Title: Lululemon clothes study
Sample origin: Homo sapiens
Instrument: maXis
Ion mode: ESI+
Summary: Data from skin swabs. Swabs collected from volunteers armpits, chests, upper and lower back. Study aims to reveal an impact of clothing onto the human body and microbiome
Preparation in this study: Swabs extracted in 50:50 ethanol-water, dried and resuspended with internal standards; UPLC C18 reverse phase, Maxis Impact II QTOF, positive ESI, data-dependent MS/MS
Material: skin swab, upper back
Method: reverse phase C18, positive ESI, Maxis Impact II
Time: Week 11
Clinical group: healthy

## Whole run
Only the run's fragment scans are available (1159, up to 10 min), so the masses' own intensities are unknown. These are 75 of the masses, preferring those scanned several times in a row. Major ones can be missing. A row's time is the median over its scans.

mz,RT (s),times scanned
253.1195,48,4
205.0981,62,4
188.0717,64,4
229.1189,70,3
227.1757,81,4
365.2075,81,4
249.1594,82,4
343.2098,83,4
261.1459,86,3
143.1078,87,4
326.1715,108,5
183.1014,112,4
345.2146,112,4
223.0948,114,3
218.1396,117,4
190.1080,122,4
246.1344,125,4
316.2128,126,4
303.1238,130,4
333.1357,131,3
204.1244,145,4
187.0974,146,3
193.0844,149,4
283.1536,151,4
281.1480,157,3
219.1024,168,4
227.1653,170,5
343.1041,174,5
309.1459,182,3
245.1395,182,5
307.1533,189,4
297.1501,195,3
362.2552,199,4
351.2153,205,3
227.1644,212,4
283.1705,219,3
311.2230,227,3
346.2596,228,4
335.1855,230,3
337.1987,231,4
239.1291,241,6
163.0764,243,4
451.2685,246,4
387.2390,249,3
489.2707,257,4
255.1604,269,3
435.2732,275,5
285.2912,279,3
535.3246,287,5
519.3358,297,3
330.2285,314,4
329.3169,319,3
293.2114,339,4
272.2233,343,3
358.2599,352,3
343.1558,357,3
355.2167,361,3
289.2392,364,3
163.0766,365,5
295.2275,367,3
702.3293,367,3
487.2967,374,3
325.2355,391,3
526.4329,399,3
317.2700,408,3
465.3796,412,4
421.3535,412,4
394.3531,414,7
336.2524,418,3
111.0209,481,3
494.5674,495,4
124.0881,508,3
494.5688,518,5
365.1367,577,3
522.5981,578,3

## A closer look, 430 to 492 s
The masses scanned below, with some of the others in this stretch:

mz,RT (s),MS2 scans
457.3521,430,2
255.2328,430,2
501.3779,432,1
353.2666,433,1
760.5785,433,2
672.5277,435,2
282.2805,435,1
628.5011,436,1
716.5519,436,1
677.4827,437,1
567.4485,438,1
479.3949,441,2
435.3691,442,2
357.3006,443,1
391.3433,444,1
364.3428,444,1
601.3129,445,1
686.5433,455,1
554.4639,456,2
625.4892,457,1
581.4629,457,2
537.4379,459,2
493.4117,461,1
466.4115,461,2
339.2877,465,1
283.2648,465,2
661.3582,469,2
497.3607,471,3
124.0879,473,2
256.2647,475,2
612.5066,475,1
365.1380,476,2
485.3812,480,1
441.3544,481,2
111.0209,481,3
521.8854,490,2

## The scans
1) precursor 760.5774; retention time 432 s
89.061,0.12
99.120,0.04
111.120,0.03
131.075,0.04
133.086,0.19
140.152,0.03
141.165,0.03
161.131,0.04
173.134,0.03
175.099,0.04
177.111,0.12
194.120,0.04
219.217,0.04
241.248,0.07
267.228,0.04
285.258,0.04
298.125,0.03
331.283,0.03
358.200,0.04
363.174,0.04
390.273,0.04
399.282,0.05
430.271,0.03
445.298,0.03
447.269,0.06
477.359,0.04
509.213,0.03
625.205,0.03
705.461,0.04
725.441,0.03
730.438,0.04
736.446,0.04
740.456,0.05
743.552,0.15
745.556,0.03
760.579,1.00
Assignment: Ion formula probably C38H82NO13+.

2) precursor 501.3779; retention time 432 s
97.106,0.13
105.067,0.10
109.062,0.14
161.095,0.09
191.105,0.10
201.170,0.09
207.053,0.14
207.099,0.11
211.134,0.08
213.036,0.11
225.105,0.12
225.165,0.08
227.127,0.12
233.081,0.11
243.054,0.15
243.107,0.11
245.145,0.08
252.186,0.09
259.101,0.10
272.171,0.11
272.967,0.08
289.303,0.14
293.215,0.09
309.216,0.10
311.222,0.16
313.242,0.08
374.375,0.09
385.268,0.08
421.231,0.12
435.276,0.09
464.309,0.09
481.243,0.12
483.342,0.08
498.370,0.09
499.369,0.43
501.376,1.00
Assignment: Ion formula probably C26H54NaO7+. Another ion of the same compound would help confirm this.

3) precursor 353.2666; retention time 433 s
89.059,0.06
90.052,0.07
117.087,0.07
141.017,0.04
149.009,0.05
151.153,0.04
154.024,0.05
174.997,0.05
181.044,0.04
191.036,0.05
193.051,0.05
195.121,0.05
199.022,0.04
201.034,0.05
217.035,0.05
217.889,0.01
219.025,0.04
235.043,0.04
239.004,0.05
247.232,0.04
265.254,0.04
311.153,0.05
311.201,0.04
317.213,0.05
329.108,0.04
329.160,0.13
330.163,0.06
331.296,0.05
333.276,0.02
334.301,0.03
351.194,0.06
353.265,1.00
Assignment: Ion formula C19H38NaO4+; adduct and structure open. Another ion of the same compound would help confirm this.

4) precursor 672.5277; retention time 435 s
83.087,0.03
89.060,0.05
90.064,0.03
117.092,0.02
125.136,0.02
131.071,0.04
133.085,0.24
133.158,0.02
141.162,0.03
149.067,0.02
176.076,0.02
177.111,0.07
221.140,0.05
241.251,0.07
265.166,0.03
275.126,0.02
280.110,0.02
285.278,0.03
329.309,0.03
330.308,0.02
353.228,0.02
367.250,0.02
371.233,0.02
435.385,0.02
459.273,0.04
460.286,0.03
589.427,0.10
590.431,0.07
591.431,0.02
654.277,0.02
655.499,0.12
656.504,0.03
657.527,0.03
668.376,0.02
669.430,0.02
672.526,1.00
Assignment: [M+NH4]+ of C34H70O11; a weak lead is CCCCCCCCCCCCCCOCCOCCOCCOCCOCCOCCOCCOCCOCCOCCO or something close to it. Confidence 0.69.
Assigned peaks: 672.526: precursor; 655.499: C34H71O11+ (NH3 lost); 367.250: C21H35O5+; 285.278: C18H37O2+; 275.126: C16H19O4+; 265.166: C12H25O6+; 241.251: C16H33O+; 221.140: C10H21O5+; 177.111: C8H17O4+; 141.162: C10H21+; 133.085: C6H13O3+; 131.071: C6H11O3+; 117.092: C6H13O2+; 89.060: C4H9O2+; 83.087: C6H11+

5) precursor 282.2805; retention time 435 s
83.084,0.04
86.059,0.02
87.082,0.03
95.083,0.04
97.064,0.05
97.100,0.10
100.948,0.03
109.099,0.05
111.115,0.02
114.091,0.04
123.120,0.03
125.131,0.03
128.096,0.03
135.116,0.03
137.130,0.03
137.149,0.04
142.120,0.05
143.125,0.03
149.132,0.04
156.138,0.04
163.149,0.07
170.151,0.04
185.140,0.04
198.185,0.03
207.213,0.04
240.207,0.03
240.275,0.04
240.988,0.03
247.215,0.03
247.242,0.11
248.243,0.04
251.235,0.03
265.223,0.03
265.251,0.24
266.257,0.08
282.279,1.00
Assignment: Tentatively the lipid FA 18:1 amide (C18H35NO, [M+H]+). Confidence 0.57.
Assigned peaks: 282.279: precursor; 265.251: C18H33O+ (NH3 lost); 251.235: C17H31O+ (CH5N lost); 247.242: C18H31+ (H2O + NH3 lost); 207.213: C15H27+ (C3H9NO lost); 198.185: C12H24NO+ (C6H12 lost); 156.138: C9H18NO+; 149.132: C11H17+; 135.116: C10H15+; 125.131: C9H17+; 114.091: C6H12NO+; 111.115: C8H15+; 97.100: C7H13+; 97.064: C6H9O+; 87.082: C5H11O+; 86.059: C4H8NO+; 83.084: C6H11+

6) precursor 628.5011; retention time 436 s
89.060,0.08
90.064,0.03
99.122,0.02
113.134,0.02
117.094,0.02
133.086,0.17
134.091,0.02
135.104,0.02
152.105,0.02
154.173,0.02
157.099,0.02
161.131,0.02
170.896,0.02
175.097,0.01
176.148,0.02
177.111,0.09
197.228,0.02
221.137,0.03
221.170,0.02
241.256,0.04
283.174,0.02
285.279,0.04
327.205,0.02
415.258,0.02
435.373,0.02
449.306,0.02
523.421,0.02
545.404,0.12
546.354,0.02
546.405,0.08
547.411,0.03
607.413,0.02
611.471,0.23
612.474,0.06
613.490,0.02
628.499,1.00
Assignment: [M+NH4]+ of C32H66O10; a weak lead is CCCCCCCCCCCCCCOCCOCCOCCOCCOCCOCCOCCOCCOCCO or something close to it. Confidence 0.51. Class: Organooxygen compounds.
Assigned peaks: 628.499: precursor; 611.471: C32H67O10+ (NH3 lost); 523.421: C28H59O8+; 435.373: C24H51O6+; 415.258: C18H39O10+; 285.279: C18H37O2+; 283.174: C12H27O7+; 221.137: C10H21O5+; 197.228: C14H29+; 177.111: C8H17O4+; 175.097: C8H15O4+; 161.131: C12H17+; 133.086: C6H13O3+; 113.134: C8H17+; 89.060: C4H9O2+

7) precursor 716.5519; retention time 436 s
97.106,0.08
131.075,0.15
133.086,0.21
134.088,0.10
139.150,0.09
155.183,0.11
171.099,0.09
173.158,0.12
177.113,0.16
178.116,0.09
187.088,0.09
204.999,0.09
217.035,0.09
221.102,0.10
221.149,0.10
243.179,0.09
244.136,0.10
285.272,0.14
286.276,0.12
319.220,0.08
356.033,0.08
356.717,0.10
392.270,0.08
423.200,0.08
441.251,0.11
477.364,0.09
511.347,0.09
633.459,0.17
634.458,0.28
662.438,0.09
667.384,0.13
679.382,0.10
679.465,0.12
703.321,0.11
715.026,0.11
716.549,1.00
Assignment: Ion formula probably C36H78NO12+. This scan alone may not settle the call.

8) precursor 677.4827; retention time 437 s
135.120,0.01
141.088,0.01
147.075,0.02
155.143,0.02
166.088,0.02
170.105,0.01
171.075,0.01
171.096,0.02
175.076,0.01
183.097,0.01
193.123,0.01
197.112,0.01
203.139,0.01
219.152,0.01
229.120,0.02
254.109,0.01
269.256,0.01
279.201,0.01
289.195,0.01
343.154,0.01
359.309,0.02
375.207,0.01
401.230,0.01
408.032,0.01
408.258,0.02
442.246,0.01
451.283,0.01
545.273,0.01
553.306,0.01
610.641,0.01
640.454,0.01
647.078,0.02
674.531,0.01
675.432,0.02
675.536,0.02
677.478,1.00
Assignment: Appears at about the same time as scan 4, and the two masses fit one molecule, C34H70O11, as [M+NH4]+ there and [M+Na]+ here. So this ion is probably C34H70NaO11+.

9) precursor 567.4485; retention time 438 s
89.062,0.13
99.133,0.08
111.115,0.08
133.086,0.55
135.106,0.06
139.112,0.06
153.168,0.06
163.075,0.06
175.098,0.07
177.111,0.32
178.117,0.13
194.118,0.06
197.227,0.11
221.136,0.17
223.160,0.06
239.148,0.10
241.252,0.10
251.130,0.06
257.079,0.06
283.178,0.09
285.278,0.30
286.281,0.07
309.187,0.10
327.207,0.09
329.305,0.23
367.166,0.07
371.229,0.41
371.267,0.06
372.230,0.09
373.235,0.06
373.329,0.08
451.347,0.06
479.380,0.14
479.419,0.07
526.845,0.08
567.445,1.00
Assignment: Ion C30H63O9+, likely [M+H]+ of C30H62O9; structure open. Confidence 0.88. Class: Organooxygen compounds.
Possible structures for C30H62O9 [M+H]+ (probability): CCCCCCCCCCCCCCOCCOCCOCCOCCOCCOCCOCCOCCO, p=0.49; none of these, p=0.51
Assigned peaks: 567.445: precursor; 451.347: C27H47O5+; 373.329: C22H45O4+; 371.229: C16H35O9+; 329.305: C20H41O3+; 285.278: C18H37O2+; 283.178: C12H27O7+; 251.130: C14H19O4+; 241.252: C16H33O+; 239.148: C10H23O6+; 221.136: C10H21O5+; 197.227: C14H29+; 177.111: C8H17O4+; 175.098: C8H15O4+; 163.075: C10H11O2+; 139.112: C9H15O+; 133.086: C6H13O3+; 111.115: C8H15+

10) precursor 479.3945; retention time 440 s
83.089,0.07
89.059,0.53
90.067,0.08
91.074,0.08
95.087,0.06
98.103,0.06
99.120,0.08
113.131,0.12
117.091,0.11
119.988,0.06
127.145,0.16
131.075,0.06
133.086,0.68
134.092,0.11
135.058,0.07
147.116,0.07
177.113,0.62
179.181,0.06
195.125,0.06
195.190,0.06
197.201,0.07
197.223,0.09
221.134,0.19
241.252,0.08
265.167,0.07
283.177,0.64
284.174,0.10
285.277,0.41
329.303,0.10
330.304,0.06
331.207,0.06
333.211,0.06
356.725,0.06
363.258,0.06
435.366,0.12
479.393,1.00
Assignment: Ion C26H55O7+, likely [M+H]+ of C26H54O7; structure open. Confidence 0.95.
Possible structures for C26H54O7 [M+H]+ (probability): 3,6,9,12,15,18-Hexaoxadotriacontan-1-ol, CCCCCCCCCCCCCCOCCOCCOCCOCCOCCOCCO, p=0.47; none of these, p=0.53
Assigned peaks: 479.393: precursor; 435.366: C24H51O6+ (C2H4O lost); 329.303: C20H41O3+; 285.277: C18H37O2+; 283.177: C12H27O7+; 265.167: C12H25O6+; 241.252: C16H33O+; 195.125: C8H19O5+; 179.181: C13H23+; 147.116: C11H15+; 117.091: C6H13O2+; 113.131: C8H17+; 95.087: C7H11+; 91.074: C4H11O2+

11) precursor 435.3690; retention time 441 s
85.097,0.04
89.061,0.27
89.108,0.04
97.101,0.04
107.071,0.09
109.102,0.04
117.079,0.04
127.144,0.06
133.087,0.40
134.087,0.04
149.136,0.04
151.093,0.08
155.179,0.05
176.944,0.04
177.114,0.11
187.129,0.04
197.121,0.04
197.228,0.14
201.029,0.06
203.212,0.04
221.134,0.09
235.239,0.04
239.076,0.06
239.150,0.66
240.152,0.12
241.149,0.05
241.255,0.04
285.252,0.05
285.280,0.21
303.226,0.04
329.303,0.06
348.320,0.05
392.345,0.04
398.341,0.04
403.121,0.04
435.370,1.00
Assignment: Ion C24H51O6+, likely [M+H]+ of C24H50O6; structure open. Confidence 0.93. Class: Organooxygen compounds.
Possible structures for C24H50O6 [M+H]+ (probability): CCCCCCCCCCCCCCOCCOCCOCCOCCOCCO, p=0.47; none of these, p=0.53
Assigned peaks: 435.370: precursor; 329.303: C20H41O3+; 285.280: C18H37O2+; 241.255: C16H33O+; 239.150: C10H23O6+; 197.228: C14H29+; 155.179: C11H23+; 109.102: C8H13+; 107.071: C4H11O3+; 97.101: C7H13+

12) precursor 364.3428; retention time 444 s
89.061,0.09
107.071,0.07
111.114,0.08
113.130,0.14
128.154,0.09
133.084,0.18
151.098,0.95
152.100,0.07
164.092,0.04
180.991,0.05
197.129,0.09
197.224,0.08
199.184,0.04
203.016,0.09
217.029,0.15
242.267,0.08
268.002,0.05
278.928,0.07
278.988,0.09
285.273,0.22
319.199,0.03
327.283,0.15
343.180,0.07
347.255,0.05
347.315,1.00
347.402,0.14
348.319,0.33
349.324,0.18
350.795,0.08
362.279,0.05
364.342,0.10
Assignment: Ion formula C20H46NO4+; adduct and structure open. Another ion of the same compound would help confirm this. Confidence 0.96.
Assigned peaks: 364.342: precursor; 347.315: C20H43O4+ (NH3 lost); 151.098: C6H15O4+; 107.071: C4H11O3+

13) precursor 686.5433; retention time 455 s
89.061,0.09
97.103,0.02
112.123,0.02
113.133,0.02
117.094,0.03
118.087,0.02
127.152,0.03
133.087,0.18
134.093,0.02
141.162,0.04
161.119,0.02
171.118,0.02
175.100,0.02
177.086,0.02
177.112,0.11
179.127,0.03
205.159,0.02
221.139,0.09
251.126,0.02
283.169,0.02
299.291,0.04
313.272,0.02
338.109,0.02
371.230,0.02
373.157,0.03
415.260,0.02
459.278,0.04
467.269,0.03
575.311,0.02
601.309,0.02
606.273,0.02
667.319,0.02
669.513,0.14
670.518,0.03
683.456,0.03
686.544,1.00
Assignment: [M+NH4]+ of C35H72O11; a weak lead is CCCCCCCCCCCCCCCOCCOCCOCCOCCOCCOCCOCCOCCOCCOCCO or something close to it. Confidence 0.69.
Assigned peaks: 686.544: precursor; 669.513: C35H73O11+ (NH3 lost); 459.278: C20H43O11+; 371.230: C16H35O9+; 313.272: C19H37O3+; 299.291: C19H39O2+; 283.169: C19H23O2+; 251.126: C14H19O4+; 221.139: C10H21O5+; 205.159: C14H21O+; 179.127: C8H19O4+; 177.112: C8H17O4+; 171.118: C13H15+; 133.087: C6H13O3+; 113.133: C8H17+; 97.103: C7H13+; 89.061: C4H9O2+

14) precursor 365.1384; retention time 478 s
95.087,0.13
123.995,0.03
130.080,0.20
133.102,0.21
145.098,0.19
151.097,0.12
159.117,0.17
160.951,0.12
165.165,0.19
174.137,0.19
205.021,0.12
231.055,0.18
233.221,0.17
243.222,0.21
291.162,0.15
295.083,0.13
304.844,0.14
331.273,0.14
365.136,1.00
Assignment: By mass alone: 165.165 C12H21+, 95.087 C7H11+. No formula scored well. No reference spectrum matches.

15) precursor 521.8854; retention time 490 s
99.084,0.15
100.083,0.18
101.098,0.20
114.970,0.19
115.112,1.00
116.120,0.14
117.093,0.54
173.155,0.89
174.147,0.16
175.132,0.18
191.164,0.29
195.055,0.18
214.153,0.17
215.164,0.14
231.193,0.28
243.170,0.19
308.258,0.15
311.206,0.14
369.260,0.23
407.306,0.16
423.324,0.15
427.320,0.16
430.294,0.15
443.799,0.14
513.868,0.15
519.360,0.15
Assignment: By mass alone: 116.120 C5H14N3+, 101.098 C6H13O+. No formula scored well. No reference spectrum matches.

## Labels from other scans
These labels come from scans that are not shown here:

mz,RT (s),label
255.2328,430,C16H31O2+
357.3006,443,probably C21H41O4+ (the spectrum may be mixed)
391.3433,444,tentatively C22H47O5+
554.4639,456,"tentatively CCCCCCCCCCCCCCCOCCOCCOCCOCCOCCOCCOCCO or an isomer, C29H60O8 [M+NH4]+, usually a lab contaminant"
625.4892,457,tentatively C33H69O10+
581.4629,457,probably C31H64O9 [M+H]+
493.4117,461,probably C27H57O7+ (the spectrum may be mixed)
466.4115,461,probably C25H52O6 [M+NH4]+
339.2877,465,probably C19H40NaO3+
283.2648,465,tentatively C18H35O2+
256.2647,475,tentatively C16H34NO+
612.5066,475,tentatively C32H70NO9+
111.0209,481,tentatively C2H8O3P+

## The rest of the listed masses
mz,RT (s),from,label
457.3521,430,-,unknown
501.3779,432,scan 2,tentatively C26H54NaO7+
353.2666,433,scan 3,probably C19H38NaO4+
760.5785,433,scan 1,tentatively C38H82NO13+
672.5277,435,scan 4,"tentatively CCCCCCCCCCCCCCOCCOCCOCCOCCOCCOCCOCCOCCOCCOCCO or an isomer, C34H70O11 [M+NH4]+, usually a lab contaminant"
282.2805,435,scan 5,"tentatively FA 18:1 amide, C18H35NO [M+H]+, usually a lab contaminant"
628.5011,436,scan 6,"tentatively CCCCCCCCCCCCCCOCCOCCOCCOCCOCCOCCOCCOCCOCCO or an isomer, C32H66O10 [M+NH4]+, usually a lab contaminant"
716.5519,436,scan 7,tentatively C36H78NO12+
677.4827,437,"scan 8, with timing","probably [M+Na]+ of the molecule that gives 672.5277 (C34H70O11), usually a lab contaminant"
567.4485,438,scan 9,probably C30H62O9 [M+H]+
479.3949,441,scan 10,probably C26H54O7 [M+H]+
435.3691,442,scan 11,probably C24H50O6 [M+H]+
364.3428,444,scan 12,probably C20H46NO4+
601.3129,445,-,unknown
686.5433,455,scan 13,"tentatively CCCCCCCCCCCCCCCOCCOCCOCCOCCOCCOCCOCCOCCOCCOCCO or an isomer, C35H72O11 [M+NH4]+, usually a lab contaminant"
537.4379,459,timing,"probably [M+H]+ of the molecule that gives 554.4639 (tentatively CCCCCCCCCCCCCCCOCCOCCOCCOCCOCCOCCOCCO or an isomer), usually a lab contaminant"
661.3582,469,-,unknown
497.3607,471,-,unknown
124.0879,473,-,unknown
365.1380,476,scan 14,unknown
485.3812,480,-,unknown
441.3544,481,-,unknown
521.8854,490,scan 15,unknown

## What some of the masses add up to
- At 435 s, 2 masses probably come from one molecule, tentatively CCCCCCCCCCCCCCOCCOCCOCCOCCOCCOCCOCCOCCOCCOCCO or an isomer (C34H70O11), usually a lab contaminant: 672.5277 [M+NH4]+ and 677.4827 [M+Na]+.
- At 456 s, 2 masses probably come from one molecule, tentatively CCCCCCCCCCCCCCCOCCOCCOCCOCCOCCOCCOCCO or an isomer (C29H60O8), usually a lab contaminant: 554.4639 [M+NH4]+ and 537.4379 [M+H]+.